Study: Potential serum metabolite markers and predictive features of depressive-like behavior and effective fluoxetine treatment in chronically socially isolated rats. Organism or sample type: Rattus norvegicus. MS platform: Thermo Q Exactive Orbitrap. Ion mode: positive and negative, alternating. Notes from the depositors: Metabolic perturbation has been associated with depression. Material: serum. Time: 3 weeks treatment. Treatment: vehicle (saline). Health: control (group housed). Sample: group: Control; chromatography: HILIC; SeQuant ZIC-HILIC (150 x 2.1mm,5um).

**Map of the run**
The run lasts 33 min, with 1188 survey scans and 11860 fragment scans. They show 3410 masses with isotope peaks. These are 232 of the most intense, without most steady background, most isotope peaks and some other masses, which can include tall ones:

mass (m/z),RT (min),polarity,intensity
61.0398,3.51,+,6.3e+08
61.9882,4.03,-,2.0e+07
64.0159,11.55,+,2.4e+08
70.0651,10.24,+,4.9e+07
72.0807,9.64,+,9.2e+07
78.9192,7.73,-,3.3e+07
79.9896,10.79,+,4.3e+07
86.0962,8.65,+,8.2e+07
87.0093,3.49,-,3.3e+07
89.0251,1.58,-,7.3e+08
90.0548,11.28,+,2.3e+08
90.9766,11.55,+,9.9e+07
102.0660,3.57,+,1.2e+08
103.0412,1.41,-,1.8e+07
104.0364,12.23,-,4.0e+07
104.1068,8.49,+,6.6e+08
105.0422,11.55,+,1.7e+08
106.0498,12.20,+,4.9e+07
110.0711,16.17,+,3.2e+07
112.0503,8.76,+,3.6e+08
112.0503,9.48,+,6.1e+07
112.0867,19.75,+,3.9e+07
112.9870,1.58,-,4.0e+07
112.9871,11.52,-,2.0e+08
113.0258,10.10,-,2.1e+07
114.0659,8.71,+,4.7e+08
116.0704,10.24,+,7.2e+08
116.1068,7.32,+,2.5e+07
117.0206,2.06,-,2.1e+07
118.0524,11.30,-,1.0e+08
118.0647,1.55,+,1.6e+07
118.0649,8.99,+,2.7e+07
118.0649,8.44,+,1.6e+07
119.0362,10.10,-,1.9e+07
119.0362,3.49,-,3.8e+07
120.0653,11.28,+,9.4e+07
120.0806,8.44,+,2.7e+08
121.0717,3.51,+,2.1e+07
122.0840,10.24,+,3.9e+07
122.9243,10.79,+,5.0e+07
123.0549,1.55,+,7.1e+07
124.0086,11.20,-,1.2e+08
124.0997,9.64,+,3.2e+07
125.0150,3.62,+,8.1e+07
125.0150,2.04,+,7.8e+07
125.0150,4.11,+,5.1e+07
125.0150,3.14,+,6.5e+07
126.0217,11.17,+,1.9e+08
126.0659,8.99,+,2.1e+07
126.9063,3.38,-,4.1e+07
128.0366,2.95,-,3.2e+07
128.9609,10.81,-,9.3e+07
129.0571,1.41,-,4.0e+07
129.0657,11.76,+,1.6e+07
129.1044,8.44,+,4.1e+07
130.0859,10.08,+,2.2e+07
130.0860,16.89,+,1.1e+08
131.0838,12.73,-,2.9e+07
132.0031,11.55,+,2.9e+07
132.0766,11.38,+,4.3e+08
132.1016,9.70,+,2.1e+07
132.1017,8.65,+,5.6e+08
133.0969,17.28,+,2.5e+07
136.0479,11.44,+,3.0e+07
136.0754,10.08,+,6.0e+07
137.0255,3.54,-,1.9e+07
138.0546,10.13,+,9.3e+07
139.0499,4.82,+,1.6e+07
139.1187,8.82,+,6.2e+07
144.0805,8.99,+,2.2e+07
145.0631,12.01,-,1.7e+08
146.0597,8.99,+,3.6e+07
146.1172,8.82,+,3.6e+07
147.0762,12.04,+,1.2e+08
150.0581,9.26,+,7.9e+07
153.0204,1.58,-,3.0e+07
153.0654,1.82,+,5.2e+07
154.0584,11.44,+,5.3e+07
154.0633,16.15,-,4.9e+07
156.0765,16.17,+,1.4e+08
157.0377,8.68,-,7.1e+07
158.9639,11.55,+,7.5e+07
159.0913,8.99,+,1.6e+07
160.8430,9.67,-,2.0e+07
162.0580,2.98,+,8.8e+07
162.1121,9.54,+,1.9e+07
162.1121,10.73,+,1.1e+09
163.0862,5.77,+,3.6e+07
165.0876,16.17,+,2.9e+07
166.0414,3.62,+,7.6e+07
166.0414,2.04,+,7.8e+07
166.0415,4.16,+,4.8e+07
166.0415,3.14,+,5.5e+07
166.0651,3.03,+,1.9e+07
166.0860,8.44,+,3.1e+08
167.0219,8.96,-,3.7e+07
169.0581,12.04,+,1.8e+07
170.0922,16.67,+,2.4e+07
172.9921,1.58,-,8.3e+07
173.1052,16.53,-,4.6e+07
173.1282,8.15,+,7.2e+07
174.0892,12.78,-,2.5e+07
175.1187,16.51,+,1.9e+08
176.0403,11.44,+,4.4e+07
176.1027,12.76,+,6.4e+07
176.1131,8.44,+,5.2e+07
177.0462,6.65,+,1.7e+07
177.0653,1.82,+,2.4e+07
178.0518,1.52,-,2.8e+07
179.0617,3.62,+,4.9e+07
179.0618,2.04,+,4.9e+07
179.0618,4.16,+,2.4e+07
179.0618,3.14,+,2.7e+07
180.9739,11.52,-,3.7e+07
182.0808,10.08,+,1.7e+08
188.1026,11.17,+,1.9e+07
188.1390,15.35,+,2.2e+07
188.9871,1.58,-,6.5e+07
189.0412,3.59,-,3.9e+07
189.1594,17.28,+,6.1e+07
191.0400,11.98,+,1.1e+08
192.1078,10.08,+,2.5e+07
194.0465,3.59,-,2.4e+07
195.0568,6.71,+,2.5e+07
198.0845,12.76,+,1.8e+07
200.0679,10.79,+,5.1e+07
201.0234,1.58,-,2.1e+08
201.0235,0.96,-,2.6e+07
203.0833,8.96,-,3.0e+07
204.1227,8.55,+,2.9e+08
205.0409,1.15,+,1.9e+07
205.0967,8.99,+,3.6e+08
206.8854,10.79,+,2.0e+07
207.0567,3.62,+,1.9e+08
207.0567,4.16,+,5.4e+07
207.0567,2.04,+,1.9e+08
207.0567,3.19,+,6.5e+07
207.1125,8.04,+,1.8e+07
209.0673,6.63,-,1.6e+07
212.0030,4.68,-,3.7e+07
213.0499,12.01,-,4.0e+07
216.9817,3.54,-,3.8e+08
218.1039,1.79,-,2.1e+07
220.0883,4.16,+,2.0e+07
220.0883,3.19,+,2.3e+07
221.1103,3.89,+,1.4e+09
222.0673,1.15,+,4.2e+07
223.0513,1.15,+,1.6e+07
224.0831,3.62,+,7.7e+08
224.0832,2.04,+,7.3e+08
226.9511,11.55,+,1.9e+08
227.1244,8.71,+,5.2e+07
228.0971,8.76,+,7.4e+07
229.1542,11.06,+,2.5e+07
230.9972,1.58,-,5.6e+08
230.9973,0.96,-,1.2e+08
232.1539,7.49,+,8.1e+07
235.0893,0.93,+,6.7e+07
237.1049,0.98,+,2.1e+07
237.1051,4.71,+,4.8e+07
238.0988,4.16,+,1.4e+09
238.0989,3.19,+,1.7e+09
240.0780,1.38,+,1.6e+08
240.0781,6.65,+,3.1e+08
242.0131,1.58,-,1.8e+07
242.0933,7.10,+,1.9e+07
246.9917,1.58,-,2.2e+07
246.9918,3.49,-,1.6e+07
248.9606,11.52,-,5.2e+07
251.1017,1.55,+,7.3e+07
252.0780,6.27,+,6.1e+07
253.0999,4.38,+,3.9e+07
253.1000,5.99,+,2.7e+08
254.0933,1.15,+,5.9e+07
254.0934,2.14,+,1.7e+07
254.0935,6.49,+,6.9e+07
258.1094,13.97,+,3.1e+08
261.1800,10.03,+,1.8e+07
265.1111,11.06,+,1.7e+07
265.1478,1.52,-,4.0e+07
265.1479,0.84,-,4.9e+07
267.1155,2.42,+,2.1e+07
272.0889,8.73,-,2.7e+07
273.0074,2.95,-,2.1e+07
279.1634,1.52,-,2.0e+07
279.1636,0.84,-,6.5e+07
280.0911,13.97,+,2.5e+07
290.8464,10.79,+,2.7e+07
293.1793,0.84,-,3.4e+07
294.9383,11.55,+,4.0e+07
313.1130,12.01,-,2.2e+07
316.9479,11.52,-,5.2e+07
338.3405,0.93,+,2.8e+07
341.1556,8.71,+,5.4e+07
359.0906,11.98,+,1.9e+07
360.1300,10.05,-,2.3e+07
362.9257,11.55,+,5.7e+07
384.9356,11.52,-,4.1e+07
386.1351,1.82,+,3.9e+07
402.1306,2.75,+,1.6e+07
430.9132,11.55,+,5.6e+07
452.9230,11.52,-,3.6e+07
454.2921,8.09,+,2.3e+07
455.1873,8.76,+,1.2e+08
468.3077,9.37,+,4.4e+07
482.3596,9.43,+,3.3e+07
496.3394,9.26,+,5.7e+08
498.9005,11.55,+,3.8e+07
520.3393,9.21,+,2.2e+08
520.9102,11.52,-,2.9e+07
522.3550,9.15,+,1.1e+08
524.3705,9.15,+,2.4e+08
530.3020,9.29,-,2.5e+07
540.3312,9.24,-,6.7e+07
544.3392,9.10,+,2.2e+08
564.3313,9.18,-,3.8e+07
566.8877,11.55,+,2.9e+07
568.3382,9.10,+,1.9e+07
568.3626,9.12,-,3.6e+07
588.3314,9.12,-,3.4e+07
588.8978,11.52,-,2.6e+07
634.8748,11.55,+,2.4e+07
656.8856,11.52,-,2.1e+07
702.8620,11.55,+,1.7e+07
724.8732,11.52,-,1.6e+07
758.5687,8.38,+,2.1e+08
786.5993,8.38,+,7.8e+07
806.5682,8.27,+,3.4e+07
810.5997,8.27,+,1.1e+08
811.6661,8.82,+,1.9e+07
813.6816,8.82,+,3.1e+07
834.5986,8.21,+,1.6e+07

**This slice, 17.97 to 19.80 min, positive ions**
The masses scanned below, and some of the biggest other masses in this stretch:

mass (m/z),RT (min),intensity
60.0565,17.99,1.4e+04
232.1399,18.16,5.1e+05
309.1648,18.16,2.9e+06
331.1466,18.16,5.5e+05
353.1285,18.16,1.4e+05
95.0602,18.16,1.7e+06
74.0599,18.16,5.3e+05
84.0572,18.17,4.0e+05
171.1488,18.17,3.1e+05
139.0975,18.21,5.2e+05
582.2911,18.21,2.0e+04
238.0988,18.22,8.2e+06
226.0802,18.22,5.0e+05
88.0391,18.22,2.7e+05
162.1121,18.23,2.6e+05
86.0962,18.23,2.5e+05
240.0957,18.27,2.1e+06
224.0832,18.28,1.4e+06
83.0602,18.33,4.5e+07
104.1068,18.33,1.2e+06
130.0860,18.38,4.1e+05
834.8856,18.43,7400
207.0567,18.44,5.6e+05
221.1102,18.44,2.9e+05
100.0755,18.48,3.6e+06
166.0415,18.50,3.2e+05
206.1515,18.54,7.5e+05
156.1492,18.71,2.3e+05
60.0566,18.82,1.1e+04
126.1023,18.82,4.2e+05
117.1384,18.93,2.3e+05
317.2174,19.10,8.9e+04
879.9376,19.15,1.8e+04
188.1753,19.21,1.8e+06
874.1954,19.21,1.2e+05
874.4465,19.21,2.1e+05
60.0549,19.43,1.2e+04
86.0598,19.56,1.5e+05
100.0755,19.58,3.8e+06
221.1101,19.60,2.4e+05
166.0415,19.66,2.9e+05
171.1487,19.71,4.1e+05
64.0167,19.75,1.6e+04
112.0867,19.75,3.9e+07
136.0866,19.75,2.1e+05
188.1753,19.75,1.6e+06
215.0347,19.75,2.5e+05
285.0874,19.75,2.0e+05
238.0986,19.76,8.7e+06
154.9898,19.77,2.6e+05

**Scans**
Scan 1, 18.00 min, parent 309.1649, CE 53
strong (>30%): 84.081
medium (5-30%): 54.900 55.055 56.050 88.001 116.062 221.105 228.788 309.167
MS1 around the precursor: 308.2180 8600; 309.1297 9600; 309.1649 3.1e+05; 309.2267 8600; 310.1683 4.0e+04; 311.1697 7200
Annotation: Tentatively fructosyl-lysine, NC(CCCCNCC(=O)C(O)C(O)C(O)CO)C(=O)O (C12H24N2O7, [M+H]+). (p = 0.53). Likely class: Carboxylic acids and derivatives. This scan alone may not settle the call.
Annotated peaks:
  55.055: C4H7+
  56.050: C3H6N+
  84.081: C5H10N+
  309.167: C12H25N2O7+ (precursor)
Chance of each structure for C12H24N2O7 [M+H]+:
  53% fructosyl-lysine, NC(CCCCNCC(=O)C(O)C(O)C(O)CO)C(=O)O
  4% NCCCCC(NCC1(O)OCC(O)C(O)C1O)C(=O)O
  3% NC(CCCCNCC1(O)OCC(O)C(O)C1O)C(=O)O
  40% something else

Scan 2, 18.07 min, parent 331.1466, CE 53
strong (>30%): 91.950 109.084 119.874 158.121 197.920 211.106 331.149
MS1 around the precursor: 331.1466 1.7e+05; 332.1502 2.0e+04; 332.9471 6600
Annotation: Elutes with scan 1, and the two masses fit one molecule, C12H24N2O7, as [M+H]+ there and [M+Na]+ here. So this ion is probably C12H24N2NaO7+.

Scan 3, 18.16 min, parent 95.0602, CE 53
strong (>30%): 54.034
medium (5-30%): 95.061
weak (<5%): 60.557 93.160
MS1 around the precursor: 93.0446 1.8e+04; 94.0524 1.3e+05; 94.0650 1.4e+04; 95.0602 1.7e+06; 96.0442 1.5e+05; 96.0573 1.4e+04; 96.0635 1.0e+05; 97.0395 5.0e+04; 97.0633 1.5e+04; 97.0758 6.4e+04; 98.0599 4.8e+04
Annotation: Composition C5H7N2+; not identified further. This scan alone may not settle the call. (p = 0.98).
Annotated peaks:
  54.034: C3H4N+ (loss of C2H3N)
  95.061: C5H7N2+ (precursor)

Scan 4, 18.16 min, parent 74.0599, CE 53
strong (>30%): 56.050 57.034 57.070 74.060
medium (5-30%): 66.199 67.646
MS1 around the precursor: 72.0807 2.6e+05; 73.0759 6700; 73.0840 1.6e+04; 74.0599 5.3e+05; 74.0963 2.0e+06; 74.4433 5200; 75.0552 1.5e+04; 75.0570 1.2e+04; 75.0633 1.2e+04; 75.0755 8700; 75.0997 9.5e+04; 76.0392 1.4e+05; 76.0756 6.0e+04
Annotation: Ion C3H8NO+, likely [M+H]+ of C3H7NO; structure open. (p = 0.89) The spectrum may be mixed.
Annotated peaks:
  56.050: C3H6N+ (loss of H2O)
  57.034: C3H5O+ (loss of NH3)
  74.060: C3H8NO+ (precursor)
Chance of each structure for C3H7NO [M+H]+:
  51% Aminoacetone, CC(=O)CN
  49% something else

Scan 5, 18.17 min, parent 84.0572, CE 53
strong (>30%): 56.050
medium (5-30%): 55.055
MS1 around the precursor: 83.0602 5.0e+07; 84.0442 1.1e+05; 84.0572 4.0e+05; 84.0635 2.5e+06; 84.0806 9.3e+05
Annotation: Ion C3H6N3+, likely [M+H]+ of C3H5N3; structure open. The spectrum may be mixed.

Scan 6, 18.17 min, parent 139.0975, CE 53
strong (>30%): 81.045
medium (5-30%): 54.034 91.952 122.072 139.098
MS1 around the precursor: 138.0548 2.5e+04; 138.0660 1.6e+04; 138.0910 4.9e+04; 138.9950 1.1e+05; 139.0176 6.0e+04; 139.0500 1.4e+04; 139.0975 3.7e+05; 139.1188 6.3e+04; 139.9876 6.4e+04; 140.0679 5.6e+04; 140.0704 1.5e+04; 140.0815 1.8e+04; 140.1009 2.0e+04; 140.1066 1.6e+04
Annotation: Composition C6H11N4+; not identified further. (p = 1.00). Likely class: Diazines.
Annotated peaks:
  54.034: C3H4N+ (loss of C3H7N3)
  81.045: C4H5N2+ (loss of C2H6N2)
  122.072: C6H8N3+ (loss of NH3)
  139.098: C6H11N4+ (precursor)

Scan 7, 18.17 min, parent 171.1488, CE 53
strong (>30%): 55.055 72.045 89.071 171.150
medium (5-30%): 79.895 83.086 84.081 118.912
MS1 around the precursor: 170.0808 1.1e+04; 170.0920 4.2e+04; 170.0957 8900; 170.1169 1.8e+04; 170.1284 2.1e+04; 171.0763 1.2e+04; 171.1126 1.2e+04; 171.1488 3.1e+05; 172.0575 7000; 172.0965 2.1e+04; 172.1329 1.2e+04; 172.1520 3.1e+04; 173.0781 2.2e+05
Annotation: Ion C9H19N2O+, likely [M+H]+ of C9H18N2O; structure open. (p = 0.97).
Annotated peaks:
  55.055: C4H7+
  72.045: C3H6NO+ (loss of C6H13N)
  83.086: C6H11+ (loss of C3H8N2O)
  84.081: C5H10N+ (loss of C4H9NO)
  89.071: C3H9N2O+ (loss of C6H10)
  171.150: C9H19N2O+ (precursor)

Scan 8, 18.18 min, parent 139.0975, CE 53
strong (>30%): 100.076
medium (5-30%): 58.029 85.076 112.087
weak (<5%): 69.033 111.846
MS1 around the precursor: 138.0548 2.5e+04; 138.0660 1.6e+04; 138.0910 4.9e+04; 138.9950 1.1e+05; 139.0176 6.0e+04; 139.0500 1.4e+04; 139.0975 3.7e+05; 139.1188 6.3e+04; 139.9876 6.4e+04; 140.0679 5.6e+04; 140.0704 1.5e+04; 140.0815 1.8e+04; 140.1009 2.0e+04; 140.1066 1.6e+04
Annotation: Composition C6H11N4+; not identified further. This scan alone may not settle the call. Some main peaks are unassigned, so the spectrum may be mixed.

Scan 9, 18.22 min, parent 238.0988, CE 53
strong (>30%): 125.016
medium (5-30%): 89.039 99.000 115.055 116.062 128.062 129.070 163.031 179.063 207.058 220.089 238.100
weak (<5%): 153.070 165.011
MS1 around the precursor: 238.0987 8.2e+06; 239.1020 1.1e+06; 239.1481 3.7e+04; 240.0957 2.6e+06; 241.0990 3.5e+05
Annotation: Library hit: Ketamine; C13H16ClNO; [M+H]+; CNC1(c2ccccc2Cl)CCCCC1=O. Belongs to Benzenoids / Benzene and substituted derivatives.
Annotated peaks:
  89.039: C7H5+
  99.000: C5H4Cl+
  115.055: C9H7+
  125.016: C7H6Cl+ chlorobenzyl
  128.062: C10H8+•
  129.070: C10H9+
  163.031: C10H8Cl+ (loss of C3H9NO)
  165.011: C9H6ClO+ (loss of C4H11N)
  238.100: C13H17ClNO+ (precursor)

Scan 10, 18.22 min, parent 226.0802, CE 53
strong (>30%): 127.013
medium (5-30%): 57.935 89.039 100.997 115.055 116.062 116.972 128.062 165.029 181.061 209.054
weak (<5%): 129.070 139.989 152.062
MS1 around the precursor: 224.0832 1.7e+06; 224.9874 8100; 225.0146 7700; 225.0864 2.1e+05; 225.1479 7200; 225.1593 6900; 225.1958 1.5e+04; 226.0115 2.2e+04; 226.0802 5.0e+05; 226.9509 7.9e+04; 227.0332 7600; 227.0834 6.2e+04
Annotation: Composition C12H15ClNO+; not identified further. What was isolated is the M+2 isotope of that ion.

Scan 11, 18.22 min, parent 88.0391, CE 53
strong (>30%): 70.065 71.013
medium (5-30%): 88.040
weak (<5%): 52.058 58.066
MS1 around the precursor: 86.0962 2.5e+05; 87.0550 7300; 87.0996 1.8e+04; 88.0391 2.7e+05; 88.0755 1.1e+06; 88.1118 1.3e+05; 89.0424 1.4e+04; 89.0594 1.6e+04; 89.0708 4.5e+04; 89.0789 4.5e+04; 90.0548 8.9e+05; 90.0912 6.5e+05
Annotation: Composition C3H6NO2+; not identified further. The spectrum may be mixed.

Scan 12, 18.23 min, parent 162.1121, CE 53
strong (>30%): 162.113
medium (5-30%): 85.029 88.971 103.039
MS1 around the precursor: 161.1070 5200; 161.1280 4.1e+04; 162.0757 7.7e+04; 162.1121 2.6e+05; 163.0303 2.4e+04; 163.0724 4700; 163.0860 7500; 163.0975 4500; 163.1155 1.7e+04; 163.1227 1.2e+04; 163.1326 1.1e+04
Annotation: Composition C7H16NO3+; not identified further. (p = 1.00).
Annotated peaks:
  85.029: C4H5O2+
  103.039: C4H7O3+ (loss of C3H9N)
  162.113: C7H16NO3+ (precursor)

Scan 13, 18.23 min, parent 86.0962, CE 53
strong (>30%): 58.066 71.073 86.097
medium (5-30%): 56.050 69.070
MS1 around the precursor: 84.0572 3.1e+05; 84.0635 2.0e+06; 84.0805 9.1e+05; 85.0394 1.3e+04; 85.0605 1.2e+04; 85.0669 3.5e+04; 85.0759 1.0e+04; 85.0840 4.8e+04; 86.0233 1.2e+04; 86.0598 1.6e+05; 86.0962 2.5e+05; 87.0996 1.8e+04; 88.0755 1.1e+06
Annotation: Composition C5H12N+; not identified further. (p = 1.00).
Annotated peaks:
  56.050: C3H6N+ (loss of C2H6)
  58.066: C3H8N+ (loss of C2H4)
  69.070: C5H9+ (loss of NH3)
  86.097: C5H12N+ (precursor)

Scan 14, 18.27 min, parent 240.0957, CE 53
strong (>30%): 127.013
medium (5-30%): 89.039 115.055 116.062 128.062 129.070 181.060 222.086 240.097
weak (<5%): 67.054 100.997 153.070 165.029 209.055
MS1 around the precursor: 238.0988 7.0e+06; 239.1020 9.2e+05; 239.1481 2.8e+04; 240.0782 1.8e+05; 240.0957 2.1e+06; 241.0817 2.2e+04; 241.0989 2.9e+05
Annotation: Composition C13H17ClNO+; not identified further. What was isolated is the M+2 isotope of that ion.

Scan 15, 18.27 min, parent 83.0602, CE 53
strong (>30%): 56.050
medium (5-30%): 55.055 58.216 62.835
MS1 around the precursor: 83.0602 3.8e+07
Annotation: Ion C4H7N2+, likely [M+H]+ of C4H6N2; structure open. This scan alone may not settle the call. (p = 0.90).
Annotated peaks:
  56.050: C3H6N+ (loss of HCN)
Chance of each structure for C4H6N2 [M+H]+:
  34% Fomepizole, Cc1cn[nH]c1
  6% 4-methylimidazole, Cc1cnc[nH]1
  60% something else

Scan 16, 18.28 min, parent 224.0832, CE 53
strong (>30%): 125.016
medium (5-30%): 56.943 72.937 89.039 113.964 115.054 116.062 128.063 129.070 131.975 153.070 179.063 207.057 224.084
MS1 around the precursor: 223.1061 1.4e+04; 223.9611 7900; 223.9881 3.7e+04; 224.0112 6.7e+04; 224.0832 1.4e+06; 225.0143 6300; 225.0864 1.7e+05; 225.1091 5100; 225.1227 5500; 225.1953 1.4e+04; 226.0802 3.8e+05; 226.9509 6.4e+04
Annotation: Composition C12H15ClNO+; not identified further. (p = 1.00). Likely class: Benzene and substituted derivatives.
Annotated peaks:
  89.039: C7H5+
  115.054: C9H7+
  125.016: C7H6Cl+ (loss of C5H9NO)
  129.070: C10H9+ (loss of C2H6ClNO)
  179.063: C11H12Cl+ (loss of CH3NO)
  207.057: C12H12ClO+ (loss of NH3)
  224.084: C12H15ClNO+ (precursor)

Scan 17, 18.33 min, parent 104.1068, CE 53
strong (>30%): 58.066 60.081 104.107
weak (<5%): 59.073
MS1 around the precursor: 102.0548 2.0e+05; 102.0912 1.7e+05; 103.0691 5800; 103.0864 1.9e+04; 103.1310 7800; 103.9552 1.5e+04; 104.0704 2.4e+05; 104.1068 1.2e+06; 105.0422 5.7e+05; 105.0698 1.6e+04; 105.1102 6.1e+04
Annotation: Choline, C[N+](C)(C)CCO; C5H14NO, [M]+. No standard was run. (p = 0.92). Likely class: Organonitrogen compounds.
Annotated peaks:
  58.066: C3H8N+ dimethyliminium
  60.081: C3H10N+ protonated trimethylamine
  104.107: C5H14NO+ (precursor)
Chance of each structure for C5H14NO [M]+:
  92% Choline, C[N+](C)(C)CCO
  8% something else

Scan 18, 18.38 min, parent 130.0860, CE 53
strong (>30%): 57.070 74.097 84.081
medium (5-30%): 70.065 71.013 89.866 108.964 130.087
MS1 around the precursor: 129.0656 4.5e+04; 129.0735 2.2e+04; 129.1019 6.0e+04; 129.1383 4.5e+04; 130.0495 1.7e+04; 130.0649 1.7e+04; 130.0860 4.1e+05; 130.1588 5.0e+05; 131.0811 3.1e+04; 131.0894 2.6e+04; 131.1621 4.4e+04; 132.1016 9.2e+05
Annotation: Ion C6H12NO2+, likely [M+H]+ of C6H11NO2; structure open. (p = 0.94). Likely class: Carboxylic acids and derivatives.
Annotated peaks:
  57.070: C4H9+ (loss of C2H3NO2)
  70.065: C4H8N+ (loss of C2H4O2)
  71.013: C3H3O2+ (loss of C3H9N)
  74.097: C4H12N+ (loss of C2O2)
  84.081: C5H10N+ (loss of CH2O2)
  130.087: C6H12NO2+ (precursor)
Chance of each structure for C6H11NO2 [M+H]+:
  16% Pipecolic acid, O=C(O)C1CCCCN1
  4% 2-iminohexanoic acid, CCCCC(=N)C(=O)O
  80% something else

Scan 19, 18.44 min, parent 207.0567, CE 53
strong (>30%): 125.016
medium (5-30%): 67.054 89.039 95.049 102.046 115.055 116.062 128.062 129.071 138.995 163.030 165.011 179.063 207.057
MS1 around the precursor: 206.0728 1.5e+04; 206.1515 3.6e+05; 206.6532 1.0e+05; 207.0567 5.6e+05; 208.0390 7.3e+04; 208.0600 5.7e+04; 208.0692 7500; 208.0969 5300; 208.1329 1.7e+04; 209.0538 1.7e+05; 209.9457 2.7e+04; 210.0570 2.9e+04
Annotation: Composition C12H12ClO+; not identified further. (p = 0.99).
Annotated peaks:
  67.054: C5H7+
  89.039: C7H5+
  95.049: C6H7O+
  115.055: C9H7+ (loss of C3H5ClO)
  116.062: C9H8+•
  125.016: C7H6Cl+ (loss of C5H6O)
  128.062: C10H8+•
  129.071: C10H9+ (loss of C2H3ClO)
  138.995: C7H4ClO+ (loss of C5H8)
  163.030: C10H8Cl+ (loss of C2H4O)
  165.011: C9H6ClO+ (loss of C3H6)
  179.063: C11H12Cl+ (loss of CO)
  207.057: C12H12ClO+ (precursor)

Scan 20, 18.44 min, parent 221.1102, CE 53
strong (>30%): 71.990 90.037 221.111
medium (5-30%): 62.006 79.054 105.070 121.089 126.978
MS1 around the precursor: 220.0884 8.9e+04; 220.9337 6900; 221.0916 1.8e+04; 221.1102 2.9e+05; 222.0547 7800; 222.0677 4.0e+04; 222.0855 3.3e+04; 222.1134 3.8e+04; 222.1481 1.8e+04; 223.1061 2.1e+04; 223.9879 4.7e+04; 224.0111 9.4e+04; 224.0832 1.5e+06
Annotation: Xylazine, Cc1cccc(C)c1NC1=NCCCS1 or a close isomer (C12H16N2S, [M+H]+). (p = 0.92). Likely class: Benzene and substituted derivatives.
Annotated peaks:
  62.006: CH4NS+
  71.990: C2H2NS+
  79.054: C6H7+
  90.037: C3H8NS+
  105.070: C8H9+
  121.089: C8H11N+•
  221.111: C12H17N2S+ (precursor)
Chance of each structure for C12H16N2S [M+H]+:
  46% Xylazine, Cc1cccc(C)c1NC1=NCCCS1
  54% something else

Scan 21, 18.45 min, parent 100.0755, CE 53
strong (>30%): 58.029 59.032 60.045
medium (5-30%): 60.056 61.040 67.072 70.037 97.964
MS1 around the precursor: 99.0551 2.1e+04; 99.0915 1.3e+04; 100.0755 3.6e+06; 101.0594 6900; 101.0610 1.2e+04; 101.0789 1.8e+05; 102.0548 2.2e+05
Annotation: Composition C5H10NO+; not identified further. (p = 1.00).
Annotated peaks:
  58.029: C2H4NO+ (loss of C3H6)
  60.045: C2H6NO+ (loss of C3H4)

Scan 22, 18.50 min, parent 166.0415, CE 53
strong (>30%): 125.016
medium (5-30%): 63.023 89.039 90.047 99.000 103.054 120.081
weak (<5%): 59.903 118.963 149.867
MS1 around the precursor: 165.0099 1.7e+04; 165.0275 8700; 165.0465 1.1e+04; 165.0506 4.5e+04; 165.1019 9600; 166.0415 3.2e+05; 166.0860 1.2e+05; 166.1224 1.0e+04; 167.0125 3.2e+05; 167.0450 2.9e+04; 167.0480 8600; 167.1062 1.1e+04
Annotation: Composition C9H9ClN+; not identified further. (p = 0.99). Likely class: Benzene and substituted derivatives.
Annotated peaks:
  63.023: C5H3+
  89.039: C7H5+ (loss of C2H4ClN)
  99.000: C5H4Cl+ (loss of C4H5N)
  103.054: C8H7+ (loss of CH2ClN)
  125.016: C7H6Cl+ (loss of C2H3N)

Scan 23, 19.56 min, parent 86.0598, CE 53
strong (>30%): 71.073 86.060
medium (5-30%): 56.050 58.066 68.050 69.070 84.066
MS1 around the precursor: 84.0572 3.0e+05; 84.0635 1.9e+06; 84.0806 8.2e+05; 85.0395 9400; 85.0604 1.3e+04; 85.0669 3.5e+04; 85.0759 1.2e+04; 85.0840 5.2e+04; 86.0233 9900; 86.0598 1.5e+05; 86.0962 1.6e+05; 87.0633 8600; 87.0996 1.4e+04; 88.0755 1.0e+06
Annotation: Ion C4H8NO+, likely [M+H]+ of C4H7NO; structure open. The spectrum may be mixed.

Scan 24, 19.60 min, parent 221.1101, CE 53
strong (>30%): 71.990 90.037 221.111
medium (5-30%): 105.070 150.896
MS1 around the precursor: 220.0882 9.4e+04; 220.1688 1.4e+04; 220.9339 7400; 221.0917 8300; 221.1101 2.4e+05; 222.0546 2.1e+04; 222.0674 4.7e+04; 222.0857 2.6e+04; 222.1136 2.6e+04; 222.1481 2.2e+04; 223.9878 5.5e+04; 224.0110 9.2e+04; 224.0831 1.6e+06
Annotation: Xylazine, Cc1cccc(C)c1NC1=NCCCS1; C12H16N2S, [M+H]+. No standard was run. (p = 0.93). Likely class: Benzene and substituted derivatives.
Annotated peaks:
  71.990: C2H2NS+
  90.037: C3H8NS+
  105.070: C8H9+
  221.111: C12H17N2S+ (precursor)
Chance of each structure for C12H16N2S [M+H]+:
  93% Xylazine, Cc1cccc(C)c1NC1=NCCCS1
  7% something else

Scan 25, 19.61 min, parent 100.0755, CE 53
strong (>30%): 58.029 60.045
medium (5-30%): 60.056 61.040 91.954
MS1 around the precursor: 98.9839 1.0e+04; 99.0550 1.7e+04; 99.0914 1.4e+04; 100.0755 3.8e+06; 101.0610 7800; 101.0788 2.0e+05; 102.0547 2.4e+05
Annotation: Composition C5H10NO+; not identified further. (p = 0.98).
Annotated peaks:
  58.029: C2H4NO+ (loss of C3H6)
  60.045: C2H6NO+ (loss of C3H4)

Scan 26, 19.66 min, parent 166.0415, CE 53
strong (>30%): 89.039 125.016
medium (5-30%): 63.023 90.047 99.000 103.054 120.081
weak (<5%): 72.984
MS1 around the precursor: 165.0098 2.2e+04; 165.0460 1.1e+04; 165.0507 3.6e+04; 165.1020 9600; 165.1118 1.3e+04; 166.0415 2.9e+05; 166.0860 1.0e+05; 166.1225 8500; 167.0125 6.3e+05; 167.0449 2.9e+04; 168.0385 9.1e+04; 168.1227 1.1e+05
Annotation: Composition C9H9ClN+; not identified further. (p = 0.99). Likely class: Benzene and substituted derivatives.
Annotated peaks:
  63.023: C5H3+
  89.039: C7H5+ (loss of C2H4ClN)
  90.047: C7H6+•
  99.000: C5H4Cl+ (loss of C4H5N)
  103.054: C8H7+ (loss of CH2ClN)
  125.016: C7H6Cl+ (loss of C2H3N)

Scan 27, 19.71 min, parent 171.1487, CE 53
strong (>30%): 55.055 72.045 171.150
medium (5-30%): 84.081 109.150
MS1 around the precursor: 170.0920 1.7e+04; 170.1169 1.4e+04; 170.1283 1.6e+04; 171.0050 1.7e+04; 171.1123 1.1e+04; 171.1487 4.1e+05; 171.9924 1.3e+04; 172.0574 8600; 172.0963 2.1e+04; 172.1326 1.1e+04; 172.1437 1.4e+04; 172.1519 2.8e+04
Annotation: Ion C9H19N2O+, likely [M+H]+ of C9H18N2O; structure open. (p = 0.95).
Annotated peaks:
  55.055: C4H7+
  72.045: C3H6NO+ (loss of C6H13N)
  84.081: C5H10N+ (loss of C4H9NO)
  171.150: C9H19N2O+ (precursor)

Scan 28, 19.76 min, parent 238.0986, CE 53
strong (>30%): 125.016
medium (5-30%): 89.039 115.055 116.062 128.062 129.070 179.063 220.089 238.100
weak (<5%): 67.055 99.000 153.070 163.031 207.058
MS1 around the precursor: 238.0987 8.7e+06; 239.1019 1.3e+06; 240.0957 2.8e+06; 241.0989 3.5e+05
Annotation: Neutral formula C13H16ClNO ([M+H]+); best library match Ketamine, SMILES c1cccc(Cl)c1C1(NC)CCCCC1=O. Regioisomers cannot be ruled out by MS2. Compound class: Benzenoids > Benzene and substituted derivatives.
Annotated peaks:
  67.055: C5H7+
  89.039: C7H5+
  99.000: C5H4Cl+
  115.055: C9H7+
  125.016: C7H6Cl+ chlorobenzyl
  128.062: C10H8+•
  129.070: C10H9+
  163.031: C10H8Cl+ (loss of C3H9NO)
  238.100: C13H17ClNO+ (precursor)

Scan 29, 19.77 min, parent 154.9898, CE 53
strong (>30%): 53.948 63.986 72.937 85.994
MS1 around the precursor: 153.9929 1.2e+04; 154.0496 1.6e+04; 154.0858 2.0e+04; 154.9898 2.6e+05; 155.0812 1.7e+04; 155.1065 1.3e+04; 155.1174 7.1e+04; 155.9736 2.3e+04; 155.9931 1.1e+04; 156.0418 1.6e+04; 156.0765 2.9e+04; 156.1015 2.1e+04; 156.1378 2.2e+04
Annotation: Likely inorganic or metal-containing ion. (p = 0.65)

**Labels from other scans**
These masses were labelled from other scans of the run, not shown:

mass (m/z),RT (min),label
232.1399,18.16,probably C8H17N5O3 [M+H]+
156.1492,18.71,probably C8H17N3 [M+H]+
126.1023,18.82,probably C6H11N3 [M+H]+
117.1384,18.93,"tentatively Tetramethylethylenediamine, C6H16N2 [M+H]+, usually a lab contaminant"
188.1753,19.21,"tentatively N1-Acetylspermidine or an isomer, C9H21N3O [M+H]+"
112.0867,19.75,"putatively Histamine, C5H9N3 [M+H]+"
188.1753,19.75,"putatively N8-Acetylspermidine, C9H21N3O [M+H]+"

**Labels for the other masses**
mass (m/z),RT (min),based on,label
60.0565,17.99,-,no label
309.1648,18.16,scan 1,"tentatively fructosyl-lysine, C12H24N2O7 [M+H]+"
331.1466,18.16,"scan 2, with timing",probably [M+Na]+ of the molecule that gives 309.1648 (tentatively fructosyl-lysine)
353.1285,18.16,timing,probably [M+2Na-H]+ of the molecule that gives 309.1648 (tentatively fructosyl-lysine)
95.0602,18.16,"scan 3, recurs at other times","probably C5H7N2+ (perhaps background, or a peak's tail)"
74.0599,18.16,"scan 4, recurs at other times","probably C3H7NO [M+H]+ (the spectrum may be mixed) (perhaps background, or a peak's tail)"
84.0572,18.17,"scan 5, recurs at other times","probably C3H5N3 [M+H]+ (the spectrum may be mixed) (perhaps background, or a peak's tail)"
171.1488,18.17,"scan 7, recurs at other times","probably C9H18N2O [M+H]+ (perhaps background, or a peak's tail)"
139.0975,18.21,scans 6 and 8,C6H11N4+
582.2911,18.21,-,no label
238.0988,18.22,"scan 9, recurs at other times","putatively Ketamine, C13H16ClNO [M+H]+ (perhaps background, or a peak's tail)"
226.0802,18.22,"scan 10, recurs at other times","perhaps an isotope peak of C12H15ClNO+ (perhaps background, or a peak's tail)"
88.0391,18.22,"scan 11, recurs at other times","probably C3H6NO2+ (the spectrum may be mixed) (perhaps background, or a peak's tail)"
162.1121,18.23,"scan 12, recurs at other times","C7H16NO3+ (perhaps background, or a peak's tail)"
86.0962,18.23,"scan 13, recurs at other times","C5H12N+ (perhaps background, or a peak's tail)"
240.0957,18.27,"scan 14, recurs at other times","perhaps an isotope peak of C13H17ClNO+ (perhaps background, or a peak's tail)"
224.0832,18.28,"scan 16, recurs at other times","C12H15ClNO+ (perhaps background, or a peak's tail)"
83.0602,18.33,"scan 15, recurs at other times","probably C4H6N2 [M+H]+ (perhaps background, or a peak's tail)"
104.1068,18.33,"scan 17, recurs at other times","Choline, C5H14NO [M]+ (perhaps background, or a peak's tail)"
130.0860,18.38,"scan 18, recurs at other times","probably C6H11NO2 [M+H]+ (perhaps background, or a peak's tail)"
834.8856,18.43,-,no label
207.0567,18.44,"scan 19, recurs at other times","C12H12ClO+ (perhaps background, or a peak's tail)"
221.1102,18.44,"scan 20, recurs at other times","Xylazine or an isomer, C12H16N2S [M+H]+ (perhaps background, or a peak's tail)"
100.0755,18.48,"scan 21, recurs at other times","C5H10NO+ (perhaps background, or a peak's tail)"
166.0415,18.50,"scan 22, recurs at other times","C9H9ClN+ (perhaps background, or a peak's tail)"
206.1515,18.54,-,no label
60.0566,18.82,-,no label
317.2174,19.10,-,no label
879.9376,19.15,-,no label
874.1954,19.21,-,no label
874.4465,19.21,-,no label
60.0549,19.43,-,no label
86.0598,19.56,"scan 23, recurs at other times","probably C4H7NO [M+H]+ (the spectrum may be mixed) (perhaps background, or a peak's tail)"
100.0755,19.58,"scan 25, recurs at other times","C5H10NO+ (perhaps background, or a peak's tail)"
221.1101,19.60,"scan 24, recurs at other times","Xylazine, C12H16N2S [M+H]+ (perhaps background, or a peak's tail)"
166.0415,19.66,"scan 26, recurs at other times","C9H9ClN+ (perhaps background, or a peak's tail)"
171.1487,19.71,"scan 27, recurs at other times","probably C9H18N2O [M+H]+ (perhaps background, or a peak's tail)"
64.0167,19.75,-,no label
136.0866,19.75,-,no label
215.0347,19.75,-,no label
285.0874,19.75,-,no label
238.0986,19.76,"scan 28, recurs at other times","putatively Ketamine, C13H16ClNO [M+H]+ (perhaps background, or a peak's tail)"
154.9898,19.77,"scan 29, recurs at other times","probably an inorganic or metal-containing ion (perhaps background, or a peak's tail)"

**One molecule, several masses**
- At 18.16 min, 3 masses probably come from one molecule, tentatively fructosyl-lysine (C12H24N2O7): 309.1648 [M+H]+, 331.1466 [M+Na]+ and 353.1285 [M+2Na-H]+.